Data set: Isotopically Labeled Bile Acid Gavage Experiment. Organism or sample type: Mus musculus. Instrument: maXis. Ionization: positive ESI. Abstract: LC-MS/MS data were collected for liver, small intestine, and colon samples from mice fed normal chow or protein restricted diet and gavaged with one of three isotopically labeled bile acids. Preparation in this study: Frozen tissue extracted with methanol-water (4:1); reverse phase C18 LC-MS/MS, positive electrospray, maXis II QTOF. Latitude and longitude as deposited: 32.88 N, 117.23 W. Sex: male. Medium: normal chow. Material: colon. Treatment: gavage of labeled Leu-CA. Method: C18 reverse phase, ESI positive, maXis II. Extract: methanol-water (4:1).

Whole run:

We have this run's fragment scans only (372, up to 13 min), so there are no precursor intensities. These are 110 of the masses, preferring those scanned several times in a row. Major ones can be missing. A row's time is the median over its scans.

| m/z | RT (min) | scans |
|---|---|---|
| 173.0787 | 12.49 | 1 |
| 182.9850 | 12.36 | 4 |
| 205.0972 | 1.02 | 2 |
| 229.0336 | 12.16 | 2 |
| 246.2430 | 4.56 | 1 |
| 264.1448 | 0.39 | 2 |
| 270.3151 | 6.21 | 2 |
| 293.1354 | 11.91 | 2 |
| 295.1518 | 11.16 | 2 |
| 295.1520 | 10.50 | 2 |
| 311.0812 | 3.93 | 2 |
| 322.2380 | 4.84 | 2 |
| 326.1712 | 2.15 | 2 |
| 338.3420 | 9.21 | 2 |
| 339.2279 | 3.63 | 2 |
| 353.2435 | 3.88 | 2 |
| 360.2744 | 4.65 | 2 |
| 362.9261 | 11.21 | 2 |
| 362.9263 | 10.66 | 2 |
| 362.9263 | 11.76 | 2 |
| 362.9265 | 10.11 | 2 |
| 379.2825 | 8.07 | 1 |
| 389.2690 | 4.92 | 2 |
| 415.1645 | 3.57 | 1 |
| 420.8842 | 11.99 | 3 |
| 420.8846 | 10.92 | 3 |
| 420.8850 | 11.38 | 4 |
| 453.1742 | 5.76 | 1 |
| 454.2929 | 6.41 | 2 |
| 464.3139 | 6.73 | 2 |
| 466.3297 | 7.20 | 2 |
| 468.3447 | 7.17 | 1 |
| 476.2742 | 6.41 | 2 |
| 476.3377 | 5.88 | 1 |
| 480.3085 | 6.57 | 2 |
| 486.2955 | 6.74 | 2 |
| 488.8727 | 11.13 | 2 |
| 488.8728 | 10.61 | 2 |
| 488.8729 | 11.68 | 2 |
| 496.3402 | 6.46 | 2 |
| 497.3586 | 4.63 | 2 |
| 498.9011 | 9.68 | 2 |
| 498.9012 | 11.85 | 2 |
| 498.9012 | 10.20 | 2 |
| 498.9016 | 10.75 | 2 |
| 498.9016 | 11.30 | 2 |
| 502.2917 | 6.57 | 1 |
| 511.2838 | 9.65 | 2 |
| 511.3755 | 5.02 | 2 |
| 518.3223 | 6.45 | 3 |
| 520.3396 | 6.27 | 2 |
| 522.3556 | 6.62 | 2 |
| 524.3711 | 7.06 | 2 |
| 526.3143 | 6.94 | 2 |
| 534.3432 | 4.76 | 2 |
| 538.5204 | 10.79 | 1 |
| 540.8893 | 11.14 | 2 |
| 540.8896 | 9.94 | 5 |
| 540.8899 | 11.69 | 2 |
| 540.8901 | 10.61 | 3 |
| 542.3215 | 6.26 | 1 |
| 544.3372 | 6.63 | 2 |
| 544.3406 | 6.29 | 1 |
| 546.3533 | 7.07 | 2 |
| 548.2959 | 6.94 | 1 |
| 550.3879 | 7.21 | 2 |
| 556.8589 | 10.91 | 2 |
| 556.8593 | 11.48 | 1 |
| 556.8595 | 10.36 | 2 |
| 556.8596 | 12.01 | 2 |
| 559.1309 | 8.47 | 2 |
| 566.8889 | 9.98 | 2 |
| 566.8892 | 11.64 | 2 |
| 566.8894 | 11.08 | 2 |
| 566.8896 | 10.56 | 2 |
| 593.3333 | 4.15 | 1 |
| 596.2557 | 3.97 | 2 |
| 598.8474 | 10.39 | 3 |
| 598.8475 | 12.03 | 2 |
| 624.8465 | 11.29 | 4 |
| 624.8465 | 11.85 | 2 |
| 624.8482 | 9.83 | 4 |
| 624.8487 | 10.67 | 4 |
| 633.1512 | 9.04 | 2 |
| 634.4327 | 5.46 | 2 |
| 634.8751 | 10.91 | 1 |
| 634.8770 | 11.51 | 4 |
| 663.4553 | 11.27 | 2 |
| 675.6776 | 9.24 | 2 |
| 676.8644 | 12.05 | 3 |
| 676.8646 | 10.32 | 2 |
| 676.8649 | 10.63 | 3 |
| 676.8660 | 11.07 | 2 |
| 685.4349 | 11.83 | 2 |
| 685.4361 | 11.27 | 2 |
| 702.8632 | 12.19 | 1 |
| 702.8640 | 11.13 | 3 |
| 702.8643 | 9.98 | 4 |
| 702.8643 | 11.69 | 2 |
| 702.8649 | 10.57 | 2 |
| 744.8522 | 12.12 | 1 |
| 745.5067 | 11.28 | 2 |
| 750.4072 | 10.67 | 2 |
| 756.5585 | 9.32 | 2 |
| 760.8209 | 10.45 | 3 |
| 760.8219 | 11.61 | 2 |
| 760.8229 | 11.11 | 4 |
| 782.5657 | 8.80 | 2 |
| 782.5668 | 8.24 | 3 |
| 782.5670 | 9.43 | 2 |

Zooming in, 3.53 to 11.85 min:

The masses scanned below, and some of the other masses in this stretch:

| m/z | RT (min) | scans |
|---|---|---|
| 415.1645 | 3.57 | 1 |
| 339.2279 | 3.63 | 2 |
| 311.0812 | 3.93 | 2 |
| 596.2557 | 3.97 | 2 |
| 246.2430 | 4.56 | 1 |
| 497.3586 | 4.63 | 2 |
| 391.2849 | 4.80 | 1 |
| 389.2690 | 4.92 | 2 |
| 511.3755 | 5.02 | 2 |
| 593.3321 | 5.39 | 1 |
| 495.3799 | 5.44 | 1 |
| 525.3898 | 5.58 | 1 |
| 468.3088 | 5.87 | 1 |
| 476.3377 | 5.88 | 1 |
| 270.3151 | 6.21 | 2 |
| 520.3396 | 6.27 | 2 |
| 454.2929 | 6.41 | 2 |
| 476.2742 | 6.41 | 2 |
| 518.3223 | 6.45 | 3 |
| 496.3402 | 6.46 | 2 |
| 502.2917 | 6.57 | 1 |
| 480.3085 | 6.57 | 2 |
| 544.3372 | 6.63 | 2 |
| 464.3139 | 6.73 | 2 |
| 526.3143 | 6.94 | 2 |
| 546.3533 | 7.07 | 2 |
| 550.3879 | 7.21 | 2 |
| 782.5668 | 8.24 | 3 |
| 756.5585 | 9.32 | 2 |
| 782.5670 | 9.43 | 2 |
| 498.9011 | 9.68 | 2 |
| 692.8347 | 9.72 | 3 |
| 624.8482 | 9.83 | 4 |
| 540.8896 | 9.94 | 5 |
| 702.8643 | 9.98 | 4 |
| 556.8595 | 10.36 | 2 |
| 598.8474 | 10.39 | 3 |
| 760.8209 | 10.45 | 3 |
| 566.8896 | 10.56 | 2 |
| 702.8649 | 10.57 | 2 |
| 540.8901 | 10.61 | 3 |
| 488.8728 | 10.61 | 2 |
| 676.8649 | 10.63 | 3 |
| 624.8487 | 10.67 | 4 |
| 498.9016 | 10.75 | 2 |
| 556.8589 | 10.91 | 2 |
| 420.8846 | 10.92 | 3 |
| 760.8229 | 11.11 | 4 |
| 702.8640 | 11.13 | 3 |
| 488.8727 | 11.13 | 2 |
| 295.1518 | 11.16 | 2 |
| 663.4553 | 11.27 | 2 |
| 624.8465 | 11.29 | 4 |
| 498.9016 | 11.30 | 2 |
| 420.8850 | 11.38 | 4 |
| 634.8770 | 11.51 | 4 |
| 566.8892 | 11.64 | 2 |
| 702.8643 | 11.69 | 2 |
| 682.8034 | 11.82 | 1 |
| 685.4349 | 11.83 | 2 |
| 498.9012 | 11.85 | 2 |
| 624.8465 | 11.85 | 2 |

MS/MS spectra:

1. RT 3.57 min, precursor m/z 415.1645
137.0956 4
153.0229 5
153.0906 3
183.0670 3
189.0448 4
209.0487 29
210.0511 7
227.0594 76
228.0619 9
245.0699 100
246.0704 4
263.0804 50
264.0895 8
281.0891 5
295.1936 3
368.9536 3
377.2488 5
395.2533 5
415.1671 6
Candidate ion formulas, none certain: C17H27N4O6S+ 0.20.

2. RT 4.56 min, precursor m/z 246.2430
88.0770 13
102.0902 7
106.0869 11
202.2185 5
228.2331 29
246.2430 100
Composition C14H32NO2+; not identified further. Estimated probability 1.00. Class: Fatty Acyls.
Assigned peaks: m/z 228.2331 C14H30NO+ loss of H2O; m/z 246.2430 C14H32NO2+ precursor

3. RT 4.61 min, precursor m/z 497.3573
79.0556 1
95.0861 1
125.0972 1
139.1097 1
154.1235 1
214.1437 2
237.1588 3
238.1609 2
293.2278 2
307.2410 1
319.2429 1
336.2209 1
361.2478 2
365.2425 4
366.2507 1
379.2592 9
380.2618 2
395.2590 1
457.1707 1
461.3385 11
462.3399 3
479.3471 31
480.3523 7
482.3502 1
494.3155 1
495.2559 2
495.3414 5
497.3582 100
Best ion formula, uncertain: C27H49N2O6+. Estimated probability 0.62.
Assigned peaks: m/z 214.1437 C11H20NO3+; m/z 365.2425 C20H33N2O4+; m/z 379.2592 C21H35N2O4+; m/z 461.3385 C27H45N2O4+ loss of 2 H2O; m/z 479.3471 C27H47N2O5+ loss of H2O; m/z 497.3582 C27H49N2O6+ precursor

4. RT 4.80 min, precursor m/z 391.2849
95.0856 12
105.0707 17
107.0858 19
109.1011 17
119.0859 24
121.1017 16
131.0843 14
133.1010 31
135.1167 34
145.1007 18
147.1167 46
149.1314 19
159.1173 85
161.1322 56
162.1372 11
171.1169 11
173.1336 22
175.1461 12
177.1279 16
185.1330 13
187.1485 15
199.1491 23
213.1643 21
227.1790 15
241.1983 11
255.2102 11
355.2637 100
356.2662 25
Ion C24H39O4+, likely [M+H]+ of C24H38O4; structure open. Estimated probability 0.80. Class: Steroids and steroid derivatives.
Chance of each structure: CC(CCC(=O)O)C1CCC2C3CC(=O)C4CC(O)CCC4(C)C3CCC12C as [M+H]+, p=0.16; 3beta,7beta-Dihydroxychol-5-en-24-oic Acid, CC(CCC(=O)O)C1CCC2C3C(O)C=C4CC(O)CCC4(C)C3CCC12C as [M+H]+, p=0.06; Muricholic acid, CC(CCC(=O)O)C1CCC2C3C(O)C(O)C4CC(O)CCC4(C)C3CCC12C as [M+H-H2O]+, p=0.04; 12alpha-hydroxy-3-oxo-5beta-cholan-24-oate, CC(CCC(=O)O)C1CCC2C3CCC4CC(=O)CCC4(C)C3CC(O)C12C as [M+H]+, p=0.04; not listed, p=0.70
Assigned peaks: m/z 95.0856 C7H11+; m/z 105.0707 C8H9+; m/z 107.0858 C8H11+; m/z 109.1011 C8H13+; m/z 119.0859 C9H11+; m/z 121.1017 C9H13+; m/z 133.1010 C10H13+; m/z 135.1167 C10H15+; m/z 145.1007 C11H13+; m/z 147.1167 C11H15+; m/z 159.1173 C12H15+; m/z 161.1322 C12H17+; m/z 171.1169 C13H15+; m/z 177.1279 C12H17O+; m/z 185.1330 C14H17+; m/z 187.1485 C14H19+; m/z 199.1491 C15H19+; m/z 213.1643 C16H21+; m/z 227.1790 C17H23+; m/z 255.2102 C19H27+; m/z 355.2637 C24H35O2+ loss of 2 H2O

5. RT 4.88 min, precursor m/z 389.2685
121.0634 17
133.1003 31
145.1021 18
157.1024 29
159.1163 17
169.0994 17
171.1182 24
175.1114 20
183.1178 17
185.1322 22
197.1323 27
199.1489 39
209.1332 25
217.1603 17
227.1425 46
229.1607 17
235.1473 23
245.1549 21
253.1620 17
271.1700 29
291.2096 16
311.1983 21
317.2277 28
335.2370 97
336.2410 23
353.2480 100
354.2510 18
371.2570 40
Composition C24H37O4+; not identified further. Estimated probability 1.00.
Assigned peaks: m/z 133.1003 C10H13+; m/z 145.1021 C11H13+; m/z 159.1163 C12H15+; m/z 175.1114 C12H15O+; m/z 183.1178 C14H15+; m/z 185.1322 C14H17+; m/z 197.1323 C15H17+; m/z 199.1489 C15H19+; m/z 209.1332 C16H17+; m/z 227.1425 C16H19O+; m/z 271.1700 C18H23O2+; m/z 317.2277 C24H29+; m/z 335.2370 C24H31O+ loss of 3 H2O; m/z 353.2480 C24H33O2+ loss of 2 H2O; m/z 371.2570 C24H35O3+ loss of H2O

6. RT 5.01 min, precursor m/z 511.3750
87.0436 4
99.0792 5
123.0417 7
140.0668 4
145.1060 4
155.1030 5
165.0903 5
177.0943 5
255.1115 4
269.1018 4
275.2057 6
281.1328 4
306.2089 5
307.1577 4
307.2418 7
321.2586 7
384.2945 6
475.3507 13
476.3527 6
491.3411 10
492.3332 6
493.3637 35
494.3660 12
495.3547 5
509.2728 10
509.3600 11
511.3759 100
Best ion formula, uncertain: C28H51N2O6+.

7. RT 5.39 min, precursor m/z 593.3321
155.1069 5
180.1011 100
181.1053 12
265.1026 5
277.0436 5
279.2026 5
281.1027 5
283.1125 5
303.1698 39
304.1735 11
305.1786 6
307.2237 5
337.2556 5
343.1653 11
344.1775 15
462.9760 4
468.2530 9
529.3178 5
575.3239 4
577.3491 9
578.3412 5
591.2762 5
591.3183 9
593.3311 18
Tentatively Urobilinogen, CCC1=C(C)C(Cc2[nH]c(Cc3[nH]c(CC4NC(=O)C(C)=C4CC)c(C)c3CCC(=O)O)c(CCC(=O)O)c2C)NC1=O (C33H44N4O6, [M+H]+). Estimated probability 0.61.
Chance of each structure for C33H44N4O6 [M+H]+: Urobilinogen, CCC1=C(C)C(Cc2[nH]c(Cc3[nH]c(CC4NC(=O)C(C)=C4CC)c(C)c3CCC(=O)O)c(CCC(=O)O)c2C)NC1=O, p=0.61; CCC1=C(C)C(Cc2[nH]c(Cc3[nH]c(CC4NC(=O)C(CC)=C4C)c(C)c3CCC(=O)O)c(CCC(=O)O)c2C)NC1=O, p=0.06; not listed, p=0.33
Assigned peaks: m/z 155.1069 C9H15O2+; m/z 180.1011 C10H14NO2+; m/z 279.2026 C11H27N4O4+; m/z 283.1125 C21H15O+; m/z 303.1698 C17H23N2O3+; m/z 307.2237 C14H31N2O5+; m/z 343.1653 C19H23N2O4+; m/z 344.1775 C24H24O2+•; m/z 468.2530 C31H34NO3+; m/z 529.3178 C32H41N4O3+ loss of CH2O2 + H2O; m/z 575.3239 C33H43N4O5+ loss of H2O; m/z 593.3311 C33H45N4O6+ precursor

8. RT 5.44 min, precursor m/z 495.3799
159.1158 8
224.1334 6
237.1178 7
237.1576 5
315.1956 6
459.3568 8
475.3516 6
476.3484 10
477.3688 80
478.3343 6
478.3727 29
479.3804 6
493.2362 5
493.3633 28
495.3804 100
Best ion formula, uncertain: C28H51N2O5+. Estimated probability 0.79.
Assigned peaks: m/z 459.3568 C28H47N2O3+ loss of 2 H2O; m/z 477.3688 C28H49N2O4+ loss of H2O; m/z 495.3804 C28H51N2O5+ precursor

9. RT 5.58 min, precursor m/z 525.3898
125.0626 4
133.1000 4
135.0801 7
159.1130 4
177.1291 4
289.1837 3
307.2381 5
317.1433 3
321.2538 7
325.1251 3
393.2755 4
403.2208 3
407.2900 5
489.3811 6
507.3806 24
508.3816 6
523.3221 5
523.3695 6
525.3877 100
Best ion formula, uncertain: C29H53N2O6+. Estimated probability 0.66.
Assigned peaks: m/z 135.0801 C9H11O+; m/z 159.1130 C7H15N2O2+; m/z 307.2381 C18H31N2O2+; m/z 321.2538 C19H33N2O2+; m/z 393.2755 C22H37N2O4+; m/z 407.2900 C23H39N2O4+; m/z 507.3806 C29H51N2O5+ loss of H2O; m/z 525.3877 C29H53N2O6+ precursor

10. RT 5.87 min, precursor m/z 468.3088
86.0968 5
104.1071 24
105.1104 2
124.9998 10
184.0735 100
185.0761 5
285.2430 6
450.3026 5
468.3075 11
LPC 14:0, C22H46NO7P, [M+H]+; lysophosphatidylcholine by its class-specific fragments.
Assigned peaks: m/z 86.0968 C5H12N+; m/z 104.1071 C5H14NO+; m/z 124.9998 C2H6O4P+; m/z 184.0735 C5H15NO4P+; m/z 285.2430 C17H33O3+; m/z 468.3075 C22H47NO7P+ precursor

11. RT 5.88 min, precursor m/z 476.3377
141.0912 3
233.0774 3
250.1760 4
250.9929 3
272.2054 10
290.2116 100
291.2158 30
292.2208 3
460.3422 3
Candidate ion formulas, none certain: C28H46NO5+ 0.68.

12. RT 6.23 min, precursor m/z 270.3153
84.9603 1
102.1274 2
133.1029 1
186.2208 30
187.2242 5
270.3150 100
Composition C18H40N+; not identified further. May be an in-source fragment. Estimated probability 1.00.
Assigned peaks: m/z 102.1274 C6H16N+; m/z 186.2208 C12H28N+ loss of C6H12; m/z 270.3150 C18H40N+ precursor

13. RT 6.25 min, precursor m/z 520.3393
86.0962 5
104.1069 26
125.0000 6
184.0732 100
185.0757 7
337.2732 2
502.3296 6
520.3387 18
Lipid: LPC 18:2 (C26H50NO7P, [M+H]+).
Assigned peaks: m/z 86.0962 C5H12N+; m/z 104.1069 C5H14NO+; m/z 125.0000 C2H6O4P+; m/z 184.0732 C5H15NO4P+; m/z 502.3296 C26H49NO6P+ loss of H2O; m/z 520.3387 C26H51NO7P+ precursor

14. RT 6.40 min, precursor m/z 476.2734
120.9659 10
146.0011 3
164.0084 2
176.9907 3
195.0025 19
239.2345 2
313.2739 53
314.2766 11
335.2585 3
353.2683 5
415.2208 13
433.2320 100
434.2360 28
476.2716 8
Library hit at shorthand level: LPE 16:0 | C21H44NO7P | [M+Na]+. Branching and the place of the chain on the backbone are not determined.
Assigned peaks: m/z 146.0011 C4H5NO3P+; m/z 164.0084 C2H8NNaO4P+; m/z 195.0025 C3H9NaO6P+; m/z 313.2739 C19H37O3+; m/z 415.2208 C19H37NaO6P+ loss of C2H7NO; m/z 433.2320 C19H39NaO7P+ loss of C2H5N; m/z 476.2716 C21H44NNaO7P+ precursor

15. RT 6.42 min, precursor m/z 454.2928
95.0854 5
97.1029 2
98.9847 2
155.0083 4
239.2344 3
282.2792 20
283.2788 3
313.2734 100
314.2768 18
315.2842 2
Comes out with scan 14, and together they fit one molecule, C21H44NO7P, as [M+Na]+ there and [M+H]+ here. [M+H]+ of LPE 16:0, C21H44NO7P (rule-based lipid annotation). The spectrum gives chain length, not branching or attachment site.
Assigned peaks: m/z 95.0854 C7H11+; m/z 282.2792 C18H36NO+; m/z 313.2734 C19H37O3+

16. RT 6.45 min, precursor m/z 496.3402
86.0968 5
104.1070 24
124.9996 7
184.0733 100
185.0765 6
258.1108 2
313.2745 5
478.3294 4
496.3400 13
Lipid: LPC 16:0 (C24H50NO7P, [M+H]+).
Assigned peaks: m/z 86.0968 C5H12N+; m/z 104.1070 C5H14NO+; m/z 124.9996 C2H6O4P+; m/z 184.0733 C5H15NO4P+; m/z 313.2745 C19H37O3+; m/z 496.3400 C24H51NO7P+ precursor

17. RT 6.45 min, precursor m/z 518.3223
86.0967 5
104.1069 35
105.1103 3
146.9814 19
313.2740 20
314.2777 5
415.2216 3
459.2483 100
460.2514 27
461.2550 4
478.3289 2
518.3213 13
Comes out with scan 16, and together they fit one molecule, C24H50NO7P, as [M+H]+ there and [M+Na]+ here. Level 3: C24H50NO7P | [M+Na]+ | LPC 16:0 or isomer.
Assigned peaks: m/z 86.0967 C5H12N+; m/z 104.1069 C5H14NO+; m/z 146.9814 C2H5NaO4P+; m/z 313.2740 C19H37O3+; m/z 415.2216 C19H37NaO6P+; m/z 459.2483 C21H41NaO7P+ loss of C3H9N; m/z 518.3213 C24H50NNaO7P+ precursor

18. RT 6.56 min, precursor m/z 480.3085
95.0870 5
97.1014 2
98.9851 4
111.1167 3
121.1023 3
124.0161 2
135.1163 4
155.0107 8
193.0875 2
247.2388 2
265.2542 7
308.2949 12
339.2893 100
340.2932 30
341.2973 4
Level 3: LPE 18:1 | C23H46NO7P | [M+H]+.
Assigned peaks: m/z 135.1163 C10H15+; m/z 155.0107 C3H8O5P+; m/z 308.2949 C20H38NO+; m/z 339.2893 C21H39O3+

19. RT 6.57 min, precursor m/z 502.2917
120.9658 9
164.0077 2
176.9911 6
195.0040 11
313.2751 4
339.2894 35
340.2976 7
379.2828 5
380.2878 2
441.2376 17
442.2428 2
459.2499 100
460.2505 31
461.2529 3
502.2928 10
Elutes with scan 18, and together they fit one molecule, C23H46NO7P, as [M+H]+ there and [M+Na]+ here. Lipid LPE 18:1 (C23H46NO7P, [M+Na]+), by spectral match. Double-bond position and branching are not determined.
Assigned peaks: m/z 164.0077 C2H8NNaO4P+; m/z 339.2894 C21H39O3+; m/z 379.2828 C21H40NaO4+; m/z 441.2376 C21H39NaO6P+ loss of C2H7NO; m/z 459.2499 C21H41NaO7P+ loss of C2H5N; m/z 502.2928 C23H46NNaO7P+ precursor

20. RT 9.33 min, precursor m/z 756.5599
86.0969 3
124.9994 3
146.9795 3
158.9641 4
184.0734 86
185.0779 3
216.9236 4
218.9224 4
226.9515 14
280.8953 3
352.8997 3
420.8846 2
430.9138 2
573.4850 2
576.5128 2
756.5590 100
Candidate ion formulas, none certain: C40H79NNaO10+ 0.12.

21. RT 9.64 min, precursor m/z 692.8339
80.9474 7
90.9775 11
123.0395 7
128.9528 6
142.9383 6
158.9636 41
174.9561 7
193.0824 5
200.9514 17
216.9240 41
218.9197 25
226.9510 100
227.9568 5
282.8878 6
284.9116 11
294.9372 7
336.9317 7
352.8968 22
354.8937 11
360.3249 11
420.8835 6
Likely inorganic or metal-containing ion. Estimated probability 0.80.

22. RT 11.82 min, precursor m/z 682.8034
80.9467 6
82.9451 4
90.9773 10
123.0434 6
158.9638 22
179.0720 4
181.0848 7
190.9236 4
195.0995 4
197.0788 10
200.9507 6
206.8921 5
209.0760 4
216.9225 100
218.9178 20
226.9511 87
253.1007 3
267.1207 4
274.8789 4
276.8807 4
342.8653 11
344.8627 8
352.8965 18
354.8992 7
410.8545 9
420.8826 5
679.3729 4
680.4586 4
Likely inorganic or metal-containing ion. Estimated probability 0.80.

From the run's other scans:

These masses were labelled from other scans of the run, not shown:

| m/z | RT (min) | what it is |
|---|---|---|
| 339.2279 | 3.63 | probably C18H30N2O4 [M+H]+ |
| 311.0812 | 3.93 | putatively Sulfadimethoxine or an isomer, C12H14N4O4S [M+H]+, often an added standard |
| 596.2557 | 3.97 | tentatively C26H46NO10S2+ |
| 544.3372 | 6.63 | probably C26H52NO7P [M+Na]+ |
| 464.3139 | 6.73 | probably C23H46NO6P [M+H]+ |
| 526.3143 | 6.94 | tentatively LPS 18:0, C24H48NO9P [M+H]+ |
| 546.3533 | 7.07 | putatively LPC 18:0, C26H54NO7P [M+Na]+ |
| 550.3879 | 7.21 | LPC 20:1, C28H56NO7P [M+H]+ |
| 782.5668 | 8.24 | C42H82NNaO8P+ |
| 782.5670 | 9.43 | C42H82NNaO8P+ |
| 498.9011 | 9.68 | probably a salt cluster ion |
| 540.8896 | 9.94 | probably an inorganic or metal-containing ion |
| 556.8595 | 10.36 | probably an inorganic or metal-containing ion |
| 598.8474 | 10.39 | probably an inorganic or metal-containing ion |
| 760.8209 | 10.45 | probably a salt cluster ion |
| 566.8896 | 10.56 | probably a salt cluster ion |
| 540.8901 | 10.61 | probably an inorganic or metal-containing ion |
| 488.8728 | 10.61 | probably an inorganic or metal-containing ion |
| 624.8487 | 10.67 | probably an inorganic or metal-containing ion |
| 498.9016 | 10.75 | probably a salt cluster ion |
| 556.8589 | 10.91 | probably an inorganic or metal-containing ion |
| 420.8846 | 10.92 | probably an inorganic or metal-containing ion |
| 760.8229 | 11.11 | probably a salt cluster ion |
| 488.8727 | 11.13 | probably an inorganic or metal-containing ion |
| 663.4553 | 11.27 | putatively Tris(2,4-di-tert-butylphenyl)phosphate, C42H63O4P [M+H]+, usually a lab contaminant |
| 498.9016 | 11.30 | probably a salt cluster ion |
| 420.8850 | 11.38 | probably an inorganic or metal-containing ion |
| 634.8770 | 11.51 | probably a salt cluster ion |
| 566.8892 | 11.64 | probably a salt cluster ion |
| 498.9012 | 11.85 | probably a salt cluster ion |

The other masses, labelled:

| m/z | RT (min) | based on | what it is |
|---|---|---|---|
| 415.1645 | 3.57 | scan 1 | unknown |
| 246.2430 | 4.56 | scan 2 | C14H32NO2+ |
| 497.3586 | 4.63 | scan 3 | tentatively C27H49N2O6+ |
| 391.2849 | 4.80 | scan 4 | probably C24H38O4 [M+H]+ |
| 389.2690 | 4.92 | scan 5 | C24H37O4+ |
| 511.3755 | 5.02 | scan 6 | tentatively C28H51N2O6+ |
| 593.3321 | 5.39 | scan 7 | tentatively Urobilinogen, C33H44N4O6 [M+H]+ |
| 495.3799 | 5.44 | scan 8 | tentatively C28H51N2O5+ |
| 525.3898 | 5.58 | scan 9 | tentatively C29H53N2O6+ |
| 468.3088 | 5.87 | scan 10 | LPC 14:0, C22H46NO7P [M+H]+ |
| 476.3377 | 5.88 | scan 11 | unknown |
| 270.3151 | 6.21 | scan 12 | C18H40N+ |
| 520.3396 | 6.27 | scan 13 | LPC 18:2, C26H50NO7P [M+H]+ |
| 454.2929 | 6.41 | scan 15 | LPE 16:0, C21H44NO7P [M+H]+ |
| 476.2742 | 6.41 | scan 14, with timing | probably [M+Na]+ of the molecule that gives 454.2929 (LPE 16:0) |
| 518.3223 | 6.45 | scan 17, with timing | probably [M+Na]+ of the molecule that gives 496.3402 (LPC 16:0) |
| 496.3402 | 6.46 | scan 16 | LPC 16:0, C24H50NO7P [M+H]+ |
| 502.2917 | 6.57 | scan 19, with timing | probably [M+Na]+ of the molecule that gives 480.3085 (LPE 18:1) |
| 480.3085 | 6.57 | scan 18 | LPE 18:1, C23H46NO7P [M+H]+ |
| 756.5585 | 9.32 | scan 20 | unknown |
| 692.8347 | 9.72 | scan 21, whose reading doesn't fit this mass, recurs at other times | unknown (perhaps background, or a peak's tail) |
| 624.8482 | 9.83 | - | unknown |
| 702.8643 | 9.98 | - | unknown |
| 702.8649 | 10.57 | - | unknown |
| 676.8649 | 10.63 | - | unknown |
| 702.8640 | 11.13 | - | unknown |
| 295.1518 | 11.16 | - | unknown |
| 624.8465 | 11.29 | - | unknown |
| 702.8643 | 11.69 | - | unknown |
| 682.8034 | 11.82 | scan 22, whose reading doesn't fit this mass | unknown |
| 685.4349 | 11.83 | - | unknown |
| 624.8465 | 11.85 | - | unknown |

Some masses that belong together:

- At 6.41 min, 2 masses probably come from one molecule, LPE 16:0 (C21H44NO7P): 454.2929 [M+H]+ and 476.2742 [M+Na]+.
- At 6.46 min, 2 masses probably come from one molecule, LPC 16:0 (C24H50NO7P): 496.3402 [M+H]+ and 518.3223 [M+Na]+.
- At 6.57 min, 2 masses probably come from one molecule, LPE 18:1 (C23H46NO7P): 480.3085 [M+H]+ and 502.2917 [M+Na]+.